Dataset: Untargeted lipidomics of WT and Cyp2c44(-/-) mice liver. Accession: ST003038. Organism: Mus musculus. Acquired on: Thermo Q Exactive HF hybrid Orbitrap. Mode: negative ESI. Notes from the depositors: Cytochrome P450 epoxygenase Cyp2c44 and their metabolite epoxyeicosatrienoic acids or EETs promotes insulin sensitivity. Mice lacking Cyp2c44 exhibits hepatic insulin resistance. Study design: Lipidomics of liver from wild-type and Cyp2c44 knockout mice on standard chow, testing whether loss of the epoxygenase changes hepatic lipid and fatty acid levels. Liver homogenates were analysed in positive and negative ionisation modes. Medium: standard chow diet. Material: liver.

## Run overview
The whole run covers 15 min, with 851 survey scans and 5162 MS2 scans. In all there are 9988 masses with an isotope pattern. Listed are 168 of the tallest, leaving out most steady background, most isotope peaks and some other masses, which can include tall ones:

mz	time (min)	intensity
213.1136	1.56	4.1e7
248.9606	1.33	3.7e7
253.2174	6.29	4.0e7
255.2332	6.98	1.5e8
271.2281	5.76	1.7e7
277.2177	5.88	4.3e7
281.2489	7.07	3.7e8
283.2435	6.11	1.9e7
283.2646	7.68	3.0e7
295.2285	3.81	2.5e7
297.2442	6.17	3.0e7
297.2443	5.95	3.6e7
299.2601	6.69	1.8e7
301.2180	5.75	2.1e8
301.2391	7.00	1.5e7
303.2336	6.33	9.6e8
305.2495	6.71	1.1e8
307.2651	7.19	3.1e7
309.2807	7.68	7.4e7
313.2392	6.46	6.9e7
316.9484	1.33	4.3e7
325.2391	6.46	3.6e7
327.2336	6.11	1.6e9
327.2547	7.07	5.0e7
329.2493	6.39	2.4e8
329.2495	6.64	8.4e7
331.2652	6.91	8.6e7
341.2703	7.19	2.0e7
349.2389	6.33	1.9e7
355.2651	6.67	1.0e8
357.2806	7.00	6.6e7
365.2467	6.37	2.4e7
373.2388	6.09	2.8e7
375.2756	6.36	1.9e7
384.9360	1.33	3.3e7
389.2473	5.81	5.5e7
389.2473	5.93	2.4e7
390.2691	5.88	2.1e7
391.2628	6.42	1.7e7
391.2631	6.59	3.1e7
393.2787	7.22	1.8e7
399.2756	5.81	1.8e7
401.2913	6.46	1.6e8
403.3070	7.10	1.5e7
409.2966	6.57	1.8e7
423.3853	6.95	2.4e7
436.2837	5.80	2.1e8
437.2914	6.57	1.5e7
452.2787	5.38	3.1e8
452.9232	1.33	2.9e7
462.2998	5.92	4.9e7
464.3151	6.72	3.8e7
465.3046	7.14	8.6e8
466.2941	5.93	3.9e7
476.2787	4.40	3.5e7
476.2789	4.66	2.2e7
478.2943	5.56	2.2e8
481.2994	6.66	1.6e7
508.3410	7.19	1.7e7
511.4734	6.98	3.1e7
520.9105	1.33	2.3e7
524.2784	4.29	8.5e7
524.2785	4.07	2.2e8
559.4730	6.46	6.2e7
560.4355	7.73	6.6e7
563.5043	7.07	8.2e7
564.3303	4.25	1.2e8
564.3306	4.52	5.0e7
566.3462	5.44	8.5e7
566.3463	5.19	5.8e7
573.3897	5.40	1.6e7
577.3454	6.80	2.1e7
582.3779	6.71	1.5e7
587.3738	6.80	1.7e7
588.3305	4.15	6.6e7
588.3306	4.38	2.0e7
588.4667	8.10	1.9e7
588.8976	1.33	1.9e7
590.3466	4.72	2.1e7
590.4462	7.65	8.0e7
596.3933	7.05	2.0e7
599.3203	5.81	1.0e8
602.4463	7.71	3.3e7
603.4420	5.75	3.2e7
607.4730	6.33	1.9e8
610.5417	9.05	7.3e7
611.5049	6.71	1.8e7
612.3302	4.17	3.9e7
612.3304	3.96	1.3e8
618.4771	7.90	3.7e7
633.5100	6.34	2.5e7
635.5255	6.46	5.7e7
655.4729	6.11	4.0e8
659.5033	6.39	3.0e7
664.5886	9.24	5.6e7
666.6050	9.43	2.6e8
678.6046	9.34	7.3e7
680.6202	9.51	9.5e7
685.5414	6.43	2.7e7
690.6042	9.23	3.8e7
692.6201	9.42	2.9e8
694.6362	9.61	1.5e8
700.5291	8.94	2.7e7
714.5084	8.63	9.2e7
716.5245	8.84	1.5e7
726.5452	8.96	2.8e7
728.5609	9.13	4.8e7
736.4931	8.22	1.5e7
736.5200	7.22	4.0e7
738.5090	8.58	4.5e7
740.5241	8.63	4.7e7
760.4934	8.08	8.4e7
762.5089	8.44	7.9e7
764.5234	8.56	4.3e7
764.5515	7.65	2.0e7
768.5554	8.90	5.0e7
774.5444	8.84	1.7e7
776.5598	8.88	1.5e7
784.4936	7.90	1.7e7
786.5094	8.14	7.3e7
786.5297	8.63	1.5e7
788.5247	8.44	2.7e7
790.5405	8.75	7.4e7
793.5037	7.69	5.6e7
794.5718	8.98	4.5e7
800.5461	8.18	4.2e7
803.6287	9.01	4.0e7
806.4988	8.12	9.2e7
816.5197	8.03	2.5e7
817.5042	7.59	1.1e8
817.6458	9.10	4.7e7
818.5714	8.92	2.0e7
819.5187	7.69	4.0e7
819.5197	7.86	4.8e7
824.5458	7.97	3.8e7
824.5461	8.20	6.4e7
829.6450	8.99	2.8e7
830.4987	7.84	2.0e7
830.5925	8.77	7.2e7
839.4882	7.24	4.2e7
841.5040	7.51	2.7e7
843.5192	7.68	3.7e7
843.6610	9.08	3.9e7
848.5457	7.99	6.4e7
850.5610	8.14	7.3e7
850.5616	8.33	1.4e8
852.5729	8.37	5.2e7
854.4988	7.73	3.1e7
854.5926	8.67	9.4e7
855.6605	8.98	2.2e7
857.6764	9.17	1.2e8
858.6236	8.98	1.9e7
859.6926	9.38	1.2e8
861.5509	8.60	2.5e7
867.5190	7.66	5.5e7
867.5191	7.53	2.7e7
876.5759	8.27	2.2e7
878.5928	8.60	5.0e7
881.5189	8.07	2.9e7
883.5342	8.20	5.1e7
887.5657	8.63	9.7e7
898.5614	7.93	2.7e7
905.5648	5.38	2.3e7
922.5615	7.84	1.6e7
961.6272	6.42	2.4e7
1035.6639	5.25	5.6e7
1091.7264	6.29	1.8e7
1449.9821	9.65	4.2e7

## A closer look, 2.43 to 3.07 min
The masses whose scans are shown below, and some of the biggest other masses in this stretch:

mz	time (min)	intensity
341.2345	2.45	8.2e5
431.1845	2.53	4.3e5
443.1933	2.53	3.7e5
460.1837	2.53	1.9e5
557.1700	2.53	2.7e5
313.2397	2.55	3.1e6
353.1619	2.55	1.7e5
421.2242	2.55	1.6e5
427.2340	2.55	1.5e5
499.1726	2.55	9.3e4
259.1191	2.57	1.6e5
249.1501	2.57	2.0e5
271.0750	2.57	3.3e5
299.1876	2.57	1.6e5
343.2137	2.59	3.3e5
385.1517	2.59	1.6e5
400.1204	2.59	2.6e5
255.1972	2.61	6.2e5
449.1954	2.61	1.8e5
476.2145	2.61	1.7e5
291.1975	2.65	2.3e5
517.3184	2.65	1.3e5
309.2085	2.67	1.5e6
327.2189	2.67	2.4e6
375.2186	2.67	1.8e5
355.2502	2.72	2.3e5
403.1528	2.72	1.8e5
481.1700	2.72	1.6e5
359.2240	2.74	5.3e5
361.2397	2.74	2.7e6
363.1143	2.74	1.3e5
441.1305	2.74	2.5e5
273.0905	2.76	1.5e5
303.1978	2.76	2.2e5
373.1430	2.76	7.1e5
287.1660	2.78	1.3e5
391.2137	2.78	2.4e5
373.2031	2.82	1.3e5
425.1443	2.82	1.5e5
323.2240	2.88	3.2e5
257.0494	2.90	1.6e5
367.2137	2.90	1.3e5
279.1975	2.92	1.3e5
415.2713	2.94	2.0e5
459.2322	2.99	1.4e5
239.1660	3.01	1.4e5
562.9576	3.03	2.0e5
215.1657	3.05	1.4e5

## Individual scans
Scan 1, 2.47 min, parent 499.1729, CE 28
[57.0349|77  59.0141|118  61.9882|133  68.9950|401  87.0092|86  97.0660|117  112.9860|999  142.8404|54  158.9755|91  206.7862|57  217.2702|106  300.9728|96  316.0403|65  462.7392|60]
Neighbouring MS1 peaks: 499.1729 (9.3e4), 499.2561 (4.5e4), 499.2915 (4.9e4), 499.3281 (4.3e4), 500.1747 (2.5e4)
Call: Fragments with one fitting formula: 97.0660 C6H9O-, 87.0092 C3H3O3-, 59.0141 C2H3O2-, 57.0349 C3H5O-. The spectrum may be mixed.

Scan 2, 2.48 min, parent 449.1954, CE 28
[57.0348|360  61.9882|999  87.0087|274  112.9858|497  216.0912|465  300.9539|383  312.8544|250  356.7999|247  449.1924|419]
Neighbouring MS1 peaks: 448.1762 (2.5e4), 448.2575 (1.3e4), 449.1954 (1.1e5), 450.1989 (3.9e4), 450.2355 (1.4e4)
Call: Fragments with one fitting formula: 87.0087 C3H3O3-, 57.0348 C3H5O-.

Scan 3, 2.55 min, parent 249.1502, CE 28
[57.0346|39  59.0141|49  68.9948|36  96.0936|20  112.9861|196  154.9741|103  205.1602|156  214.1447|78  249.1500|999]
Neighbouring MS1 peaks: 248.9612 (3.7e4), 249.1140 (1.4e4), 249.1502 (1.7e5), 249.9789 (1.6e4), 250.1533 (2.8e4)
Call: Likely formula C15H22O3 ([M-H]-, ion C15H21O3-).

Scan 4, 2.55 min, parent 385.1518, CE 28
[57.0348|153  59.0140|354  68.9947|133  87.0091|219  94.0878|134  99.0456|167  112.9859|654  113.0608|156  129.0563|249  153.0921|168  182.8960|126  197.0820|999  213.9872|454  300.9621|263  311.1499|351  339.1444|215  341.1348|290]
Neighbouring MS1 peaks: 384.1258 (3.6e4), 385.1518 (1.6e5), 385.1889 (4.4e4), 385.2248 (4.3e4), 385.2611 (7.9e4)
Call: Fragments with one fitting formula: 129.0563 C6H9O3-, 113.0608 C6H9O2-, 99.0456 C5H7O2-, 87.0091 C3H3O3-, 59.0140 C2H3O2-, 57.0348 C3H5O-. The spectrum may be mixed.

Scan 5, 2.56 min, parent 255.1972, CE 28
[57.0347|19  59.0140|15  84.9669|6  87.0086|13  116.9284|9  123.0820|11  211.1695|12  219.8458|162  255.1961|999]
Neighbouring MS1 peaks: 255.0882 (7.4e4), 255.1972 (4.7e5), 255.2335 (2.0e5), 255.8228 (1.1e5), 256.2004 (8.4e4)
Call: Fragments with one fitting formula: 123.0820 C8H11O-, 87.0086 C3H3O3-, 59.0140 C2H3O2-, 57.0347 C3H5O-. The spectrum may be mixed.

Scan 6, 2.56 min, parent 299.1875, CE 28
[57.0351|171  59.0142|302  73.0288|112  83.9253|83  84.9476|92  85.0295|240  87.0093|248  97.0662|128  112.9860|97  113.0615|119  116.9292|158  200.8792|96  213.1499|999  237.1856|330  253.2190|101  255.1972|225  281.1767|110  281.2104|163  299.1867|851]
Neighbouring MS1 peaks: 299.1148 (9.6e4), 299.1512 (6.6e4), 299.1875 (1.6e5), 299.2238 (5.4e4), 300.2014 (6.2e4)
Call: Best ion formula, uncertain: C16H27O5-. The spectrum may be mixed.
Fragment ions:
  299.1867 = C16H27O5- precursor
  281.1767 = C16H25O4- (H2O lost)
  255.1972 = C15H27O3- (CO2 lost)
  237.1856 = C15H25O2- (CH2O3 lost)
  213.1499 = C12H21O3- (C4H6O2 lost)
  113.0615 = C6H9O2-
  97.0662 = C6H9O-
  87.0093 = C3H3O3-
  85.0295 = C4H5O2-
  73.0288 = C3H5O2-
  59.0142 = C2H3O2-
  57.0351 = C3H5O-

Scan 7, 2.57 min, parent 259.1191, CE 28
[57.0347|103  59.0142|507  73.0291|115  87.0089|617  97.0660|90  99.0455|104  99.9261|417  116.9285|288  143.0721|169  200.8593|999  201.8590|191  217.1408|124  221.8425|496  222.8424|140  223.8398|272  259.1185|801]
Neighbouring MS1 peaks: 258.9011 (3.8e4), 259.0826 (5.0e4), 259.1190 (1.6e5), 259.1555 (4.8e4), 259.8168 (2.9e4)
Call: Ion formula C12H19O6-; adduct and structure open. A better scan would help confirm this. The spectrum may be mixed.

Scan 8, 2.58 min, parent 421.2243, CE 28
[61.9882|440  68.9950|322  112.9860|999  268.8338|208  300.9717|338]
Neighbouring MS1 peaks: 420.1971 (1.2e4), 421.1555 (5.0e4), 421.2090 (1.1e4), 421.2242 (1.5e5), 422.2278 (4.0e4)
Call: Best ion formula, uncertain: C23H33O7-. This ion alone may not settle the call. Much of the strong signal is not assigned to this ion.

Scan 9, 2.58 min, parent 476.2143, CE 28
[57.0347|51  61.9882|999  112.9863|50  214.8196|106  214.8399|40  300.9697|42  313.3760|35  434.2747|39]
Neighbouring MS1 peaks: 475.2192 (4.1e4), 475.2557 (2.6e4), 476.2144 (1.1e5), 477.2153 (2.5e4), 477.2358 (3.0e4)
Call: Fragments with one fitting formula: 57.0347 C3H5O-. Formula candidates: C21H34NO11-, score 0.83.

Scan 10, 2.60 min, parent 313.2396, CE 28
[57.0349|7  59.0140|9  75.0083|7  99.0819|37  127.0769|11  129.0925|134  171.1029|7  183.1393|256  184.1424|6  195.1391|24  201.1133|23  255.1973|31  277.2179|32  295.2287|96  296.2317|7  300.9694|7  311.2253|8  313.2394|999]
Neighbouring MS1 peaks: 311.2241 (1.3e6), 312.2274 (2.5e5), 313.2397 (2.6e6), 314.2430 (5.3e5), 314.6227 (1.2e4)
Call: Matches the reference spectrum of FA 18:1;O2: C18H34O4, ion [M-H]-.
Fragment ions:
  313.2394 = C18H33O4- precursor
  295.2287 = C18H31O3- (H2O lost)
  277.2179 = C18H29O2- (2 H2O lost)
  195.1391 = C12H19O2-
  183.1393 = C11H19O2-
  129.0925 = C7H13O2-
  127.0769 = C7H11O2-
  99.0819 = C6H11O-

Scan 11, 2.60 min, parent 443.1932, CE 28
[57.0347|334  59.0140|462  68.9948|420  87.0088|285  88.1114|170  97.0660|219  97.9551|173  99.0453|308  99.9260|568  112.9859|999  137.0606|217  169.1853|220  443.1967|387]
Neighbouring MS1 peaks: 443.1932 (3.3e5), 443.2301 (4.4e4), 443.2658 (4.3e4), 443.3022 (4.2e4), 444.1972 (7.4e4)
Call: Fragments with one fitting formula: 99.0453 C5H7O2-, 97.0660 C6H9O-, 87.0088 C3H3O3-, 59.0140 C2H3O2-, 57.0347 C3H5O-.

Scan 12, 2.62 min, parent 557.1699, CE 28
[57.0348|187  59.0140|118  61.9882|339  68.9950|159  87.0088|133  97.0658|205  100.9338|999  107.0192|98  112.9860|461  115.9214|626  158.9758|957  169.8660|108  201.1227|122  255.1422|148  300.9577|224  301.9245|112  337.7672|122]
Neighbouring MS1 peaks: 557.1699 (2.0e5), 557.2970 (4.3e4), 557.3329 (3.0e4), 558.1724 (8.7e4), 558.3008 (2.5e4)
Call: Fragments with one fitting formula: 97.0658 C6H9O-, 87.0088 C3H3O3-, 59.0140 C2H3O2-, 57.0348 C3H5O-.

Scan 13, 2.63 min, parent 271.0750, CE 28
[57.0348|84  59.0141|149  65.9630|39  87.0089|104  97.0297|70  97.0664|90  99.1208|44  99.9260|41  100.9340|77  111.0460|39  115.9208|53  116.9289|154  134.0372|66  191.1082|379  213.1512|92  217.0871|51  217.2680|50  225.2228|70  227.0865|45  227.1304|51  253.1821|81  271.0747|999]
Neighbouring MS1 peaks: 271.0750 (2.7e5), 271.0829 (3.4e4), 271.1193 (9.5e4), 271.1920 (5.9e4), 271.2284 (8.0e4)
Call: Precursor loses HPO3 to 191.1082. Fragments with one fitting formula: 111.0460 C6H7O2-, 97.0664 C6H9O-, 97.0297 C5H5O2-, 87.0089 C3H3O3-, 59.0141 C2H3O2-, 57.0348 C3H5O-. The spectrum may be mixed.

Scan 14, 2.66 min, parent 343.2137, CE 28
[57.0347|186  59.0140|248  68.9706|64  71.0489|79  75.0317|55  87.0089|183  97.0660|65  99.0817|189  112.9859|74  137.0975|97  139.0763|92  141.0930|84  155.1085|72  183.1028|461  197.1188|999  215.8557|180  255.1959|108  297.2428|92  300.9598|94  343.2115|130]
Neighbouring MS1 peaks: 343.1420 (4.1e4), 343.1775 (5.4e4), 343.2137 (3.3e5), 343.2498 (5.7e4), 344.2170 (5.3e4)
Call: Best ion formula, uncertain: C18H31O6-.
Fragment ions:
  343.2115 = C18H31O6- precursor
  255.1959 = C15H27O3- (C3H4O3 lost)
  197.1188 = C11H17O3-
  183.1028 = C10H15O3-
  155.1085 = C9H15O2-
  141.0930 = C8H13O2-
  139.0763 = C8H11O2-
  137.0975 = C9H13O-
  99.0817 = C6H11O-
  97.0660 = C6H9O-
  87.0089 = C3H3O3-
  59.0140 = C2H3O2-
  57.0347 = C3H5O-

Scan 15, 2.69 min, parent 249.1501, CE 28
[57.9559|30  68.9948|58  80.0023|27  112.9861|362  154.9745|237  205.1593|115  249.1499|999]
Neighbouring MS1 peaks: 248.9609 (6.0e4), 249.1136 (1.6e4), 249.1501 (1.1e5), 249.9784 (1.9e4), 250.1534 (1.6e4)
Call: Likely formula C15H22O3 ([M-H]-, ion C15H21O3-).

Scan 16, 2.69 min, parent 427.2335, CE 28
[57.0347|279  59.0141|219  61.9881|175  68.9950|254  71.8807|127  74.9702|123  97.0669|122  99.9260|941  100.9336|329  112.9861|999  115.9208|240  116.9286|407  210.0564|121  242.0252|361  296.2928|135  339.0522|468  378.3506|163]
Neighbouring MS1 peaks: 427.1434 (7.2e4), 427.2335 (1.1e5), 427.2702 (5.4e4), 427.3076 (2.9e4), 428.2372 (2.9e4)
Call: Best ion formula, uncertain: C20H34F3O6-. This ion alone may not settle the call. Much of the strong signal is not assigned to this ion. The spectrum may be mixed.

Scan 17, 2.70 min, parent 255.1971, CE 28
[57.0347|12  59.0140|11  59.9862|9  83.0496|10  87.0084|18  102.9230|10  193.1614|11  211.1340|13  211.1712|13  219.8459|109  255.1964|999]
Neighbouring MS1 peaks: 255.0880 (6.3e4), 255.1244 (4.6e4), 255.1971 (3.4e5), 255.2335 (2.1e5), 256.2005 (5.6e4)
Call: Best ion formula, uncertain: C15H27O3-. May be an in-source fragment. The spectrum may be mixed.

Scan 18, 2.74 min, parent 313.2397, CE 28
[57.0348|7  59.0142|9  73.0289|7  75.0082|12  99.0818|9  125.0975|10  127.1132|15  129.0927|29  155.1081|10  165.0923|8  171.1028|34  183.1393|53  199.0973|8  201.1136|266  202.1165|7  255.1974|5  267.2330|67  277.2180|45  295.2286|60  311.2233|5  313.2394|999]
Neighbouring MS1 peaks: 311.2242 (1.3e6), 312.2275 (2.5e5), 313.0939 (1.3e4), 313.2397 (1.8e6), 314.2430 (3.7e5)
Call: Ion formula C18H33O4-; adduct and structure open.
Fragment ions:
  313.2394 = C18H33O4- precursor
  295.2286 = C18H31O3- (H2O lost)
  277.2180 = C18H29O2- (2 H2O lost)
  267.2330 = C17H31O2- (CH2O2 lost)
  201.1136 = C10H17O4-
  183.1393 = C11H19O2-
  171.1028 = C9H15O3-
  129.0927 = C7H13O2-
  127.1132 = C8H15O-
  75.0082 = C2H3O3-

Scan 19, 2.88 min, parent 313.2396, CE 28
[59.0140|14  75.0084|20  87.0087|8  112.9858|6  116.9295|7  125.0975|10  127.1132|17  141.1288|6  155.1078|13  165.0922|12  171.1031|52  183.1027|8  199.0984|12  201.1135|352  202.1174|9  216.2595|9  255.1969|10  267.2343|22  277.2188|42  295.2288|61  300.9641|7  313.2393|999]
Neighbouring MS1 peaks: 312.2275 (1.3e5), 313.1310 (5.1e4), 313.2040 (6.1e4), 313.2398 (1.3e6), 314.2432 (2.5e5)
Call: [M-H]- of FA 18:1;O2, C18H34O4; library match, given at the level the spectrum supports. Only the carbons, unsaturation and extra oxygens of the chain are known.
Fragment ions:
  313.2393 = C18H33O4- precursor
  295.2288 = C18H31O3- (H2O lost)
  277.2188 = C18H29O2- (2 H2O lost)
  201.1135 = C10H17O4-
  199.0984 = C10H15O4-
  183.1027 = C10H15O3-
  171.1031 = C9H15O3-
  165.0922 = C10H13O2-
  155.1078 = C9H15O2-
  127.1132 = C8H15O-
  125.0975 = C8H13O-

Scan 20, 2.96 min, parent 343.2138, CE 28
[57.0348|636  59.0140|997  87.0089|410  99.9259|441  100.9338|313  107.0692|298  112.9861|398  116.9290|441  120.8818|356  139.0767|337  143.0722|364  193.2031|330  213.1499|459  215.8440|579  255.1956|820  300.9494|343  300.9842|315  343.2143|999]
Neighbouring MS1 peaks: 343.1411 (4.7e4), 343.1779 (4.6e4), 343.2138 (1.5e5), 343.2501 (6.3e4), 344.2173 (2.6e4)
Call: Best ion formula, uncertain: C18H31O6-. A better scan would help confirm this. The spectrum may be mixed.

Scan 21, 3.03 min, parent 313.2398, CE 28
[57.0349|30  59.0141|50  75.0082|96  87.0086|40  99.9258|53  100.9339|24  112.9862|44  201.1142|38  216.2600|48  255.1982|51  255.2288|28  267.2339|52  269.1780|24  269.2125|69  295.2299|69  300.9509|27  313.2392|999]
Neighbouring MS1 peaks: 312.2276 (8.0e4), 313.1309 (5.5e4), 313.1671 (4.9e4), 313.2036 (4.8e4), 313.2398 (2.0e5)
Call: Best ion formula, uncertain: C18H33O4-.
Fragment ions:
  313.2392 = C18H33O4- precursor
  269.2125 = C16H29O3- (C2H4O lost)
  267.2339 = C17H31O2- (CH2O2 lost)
  201.1142 = C10H17O4-
  87.0086 = C3H3O3-
  75.0082 = C2H3O3-
  59.0141 = C2H3O2-
  57.0349 = C3H5O-

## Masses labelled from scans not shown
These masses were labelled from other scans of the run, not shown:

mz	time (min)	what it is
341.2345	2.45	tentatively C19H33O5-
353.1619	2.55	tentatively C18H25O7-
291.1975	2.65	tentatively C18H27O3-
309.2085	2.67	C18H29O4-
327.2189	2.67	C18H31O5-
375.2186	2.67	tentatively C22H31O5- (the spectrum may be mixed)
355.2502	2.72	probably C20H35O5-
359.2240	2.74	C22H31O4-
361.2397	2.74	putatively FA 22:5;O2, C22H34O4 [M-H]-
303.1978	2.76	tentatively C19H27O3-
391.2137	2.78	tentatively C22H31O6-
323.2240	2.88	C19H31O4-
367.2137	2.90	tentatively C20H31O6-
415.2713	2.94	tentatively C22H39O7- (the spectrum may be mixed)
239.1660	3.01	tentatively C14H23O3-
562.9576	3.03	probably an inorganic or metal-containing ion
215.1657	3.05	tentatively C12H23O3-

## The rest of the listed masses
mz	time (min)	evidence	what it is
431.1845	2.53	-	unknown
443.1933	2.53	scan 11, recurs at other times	unknown (perhaps background, or a peak's tail)
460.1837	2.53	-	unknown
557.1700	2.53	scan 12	unknown
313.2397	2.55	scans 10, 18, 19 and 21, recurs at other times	putatively FA 18:1;O2, C18H34O4 [M-H]- (perhaps background, or a peak's tail)
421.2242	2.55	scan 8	tentatively C23H33O7- (the spectrum may be mixed)
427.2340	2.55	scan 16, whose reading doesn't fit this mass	unknown
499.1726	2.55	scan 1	unknown
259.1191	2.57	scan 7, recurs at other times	probably C12H19O6- (the spectrum may be mixed) (perhaps background, or a peak's tail)
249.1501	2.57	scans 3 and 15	probably C15H22O3 [M-H]-
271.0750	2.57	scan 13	unknown
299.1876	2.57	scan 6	tentatively C16H27O5- (the spectrum may be mixed)
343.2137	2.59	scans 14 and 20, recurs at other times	tentatively C18H31O6- (perhaps background, or a peak's tail)
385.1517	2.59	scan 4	unknown
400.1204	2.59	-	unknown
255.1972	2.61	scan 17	tentatively C15H27O3- (the spectrum may be mixed)
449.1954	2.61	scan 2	unknown
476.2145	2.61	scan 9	unknown
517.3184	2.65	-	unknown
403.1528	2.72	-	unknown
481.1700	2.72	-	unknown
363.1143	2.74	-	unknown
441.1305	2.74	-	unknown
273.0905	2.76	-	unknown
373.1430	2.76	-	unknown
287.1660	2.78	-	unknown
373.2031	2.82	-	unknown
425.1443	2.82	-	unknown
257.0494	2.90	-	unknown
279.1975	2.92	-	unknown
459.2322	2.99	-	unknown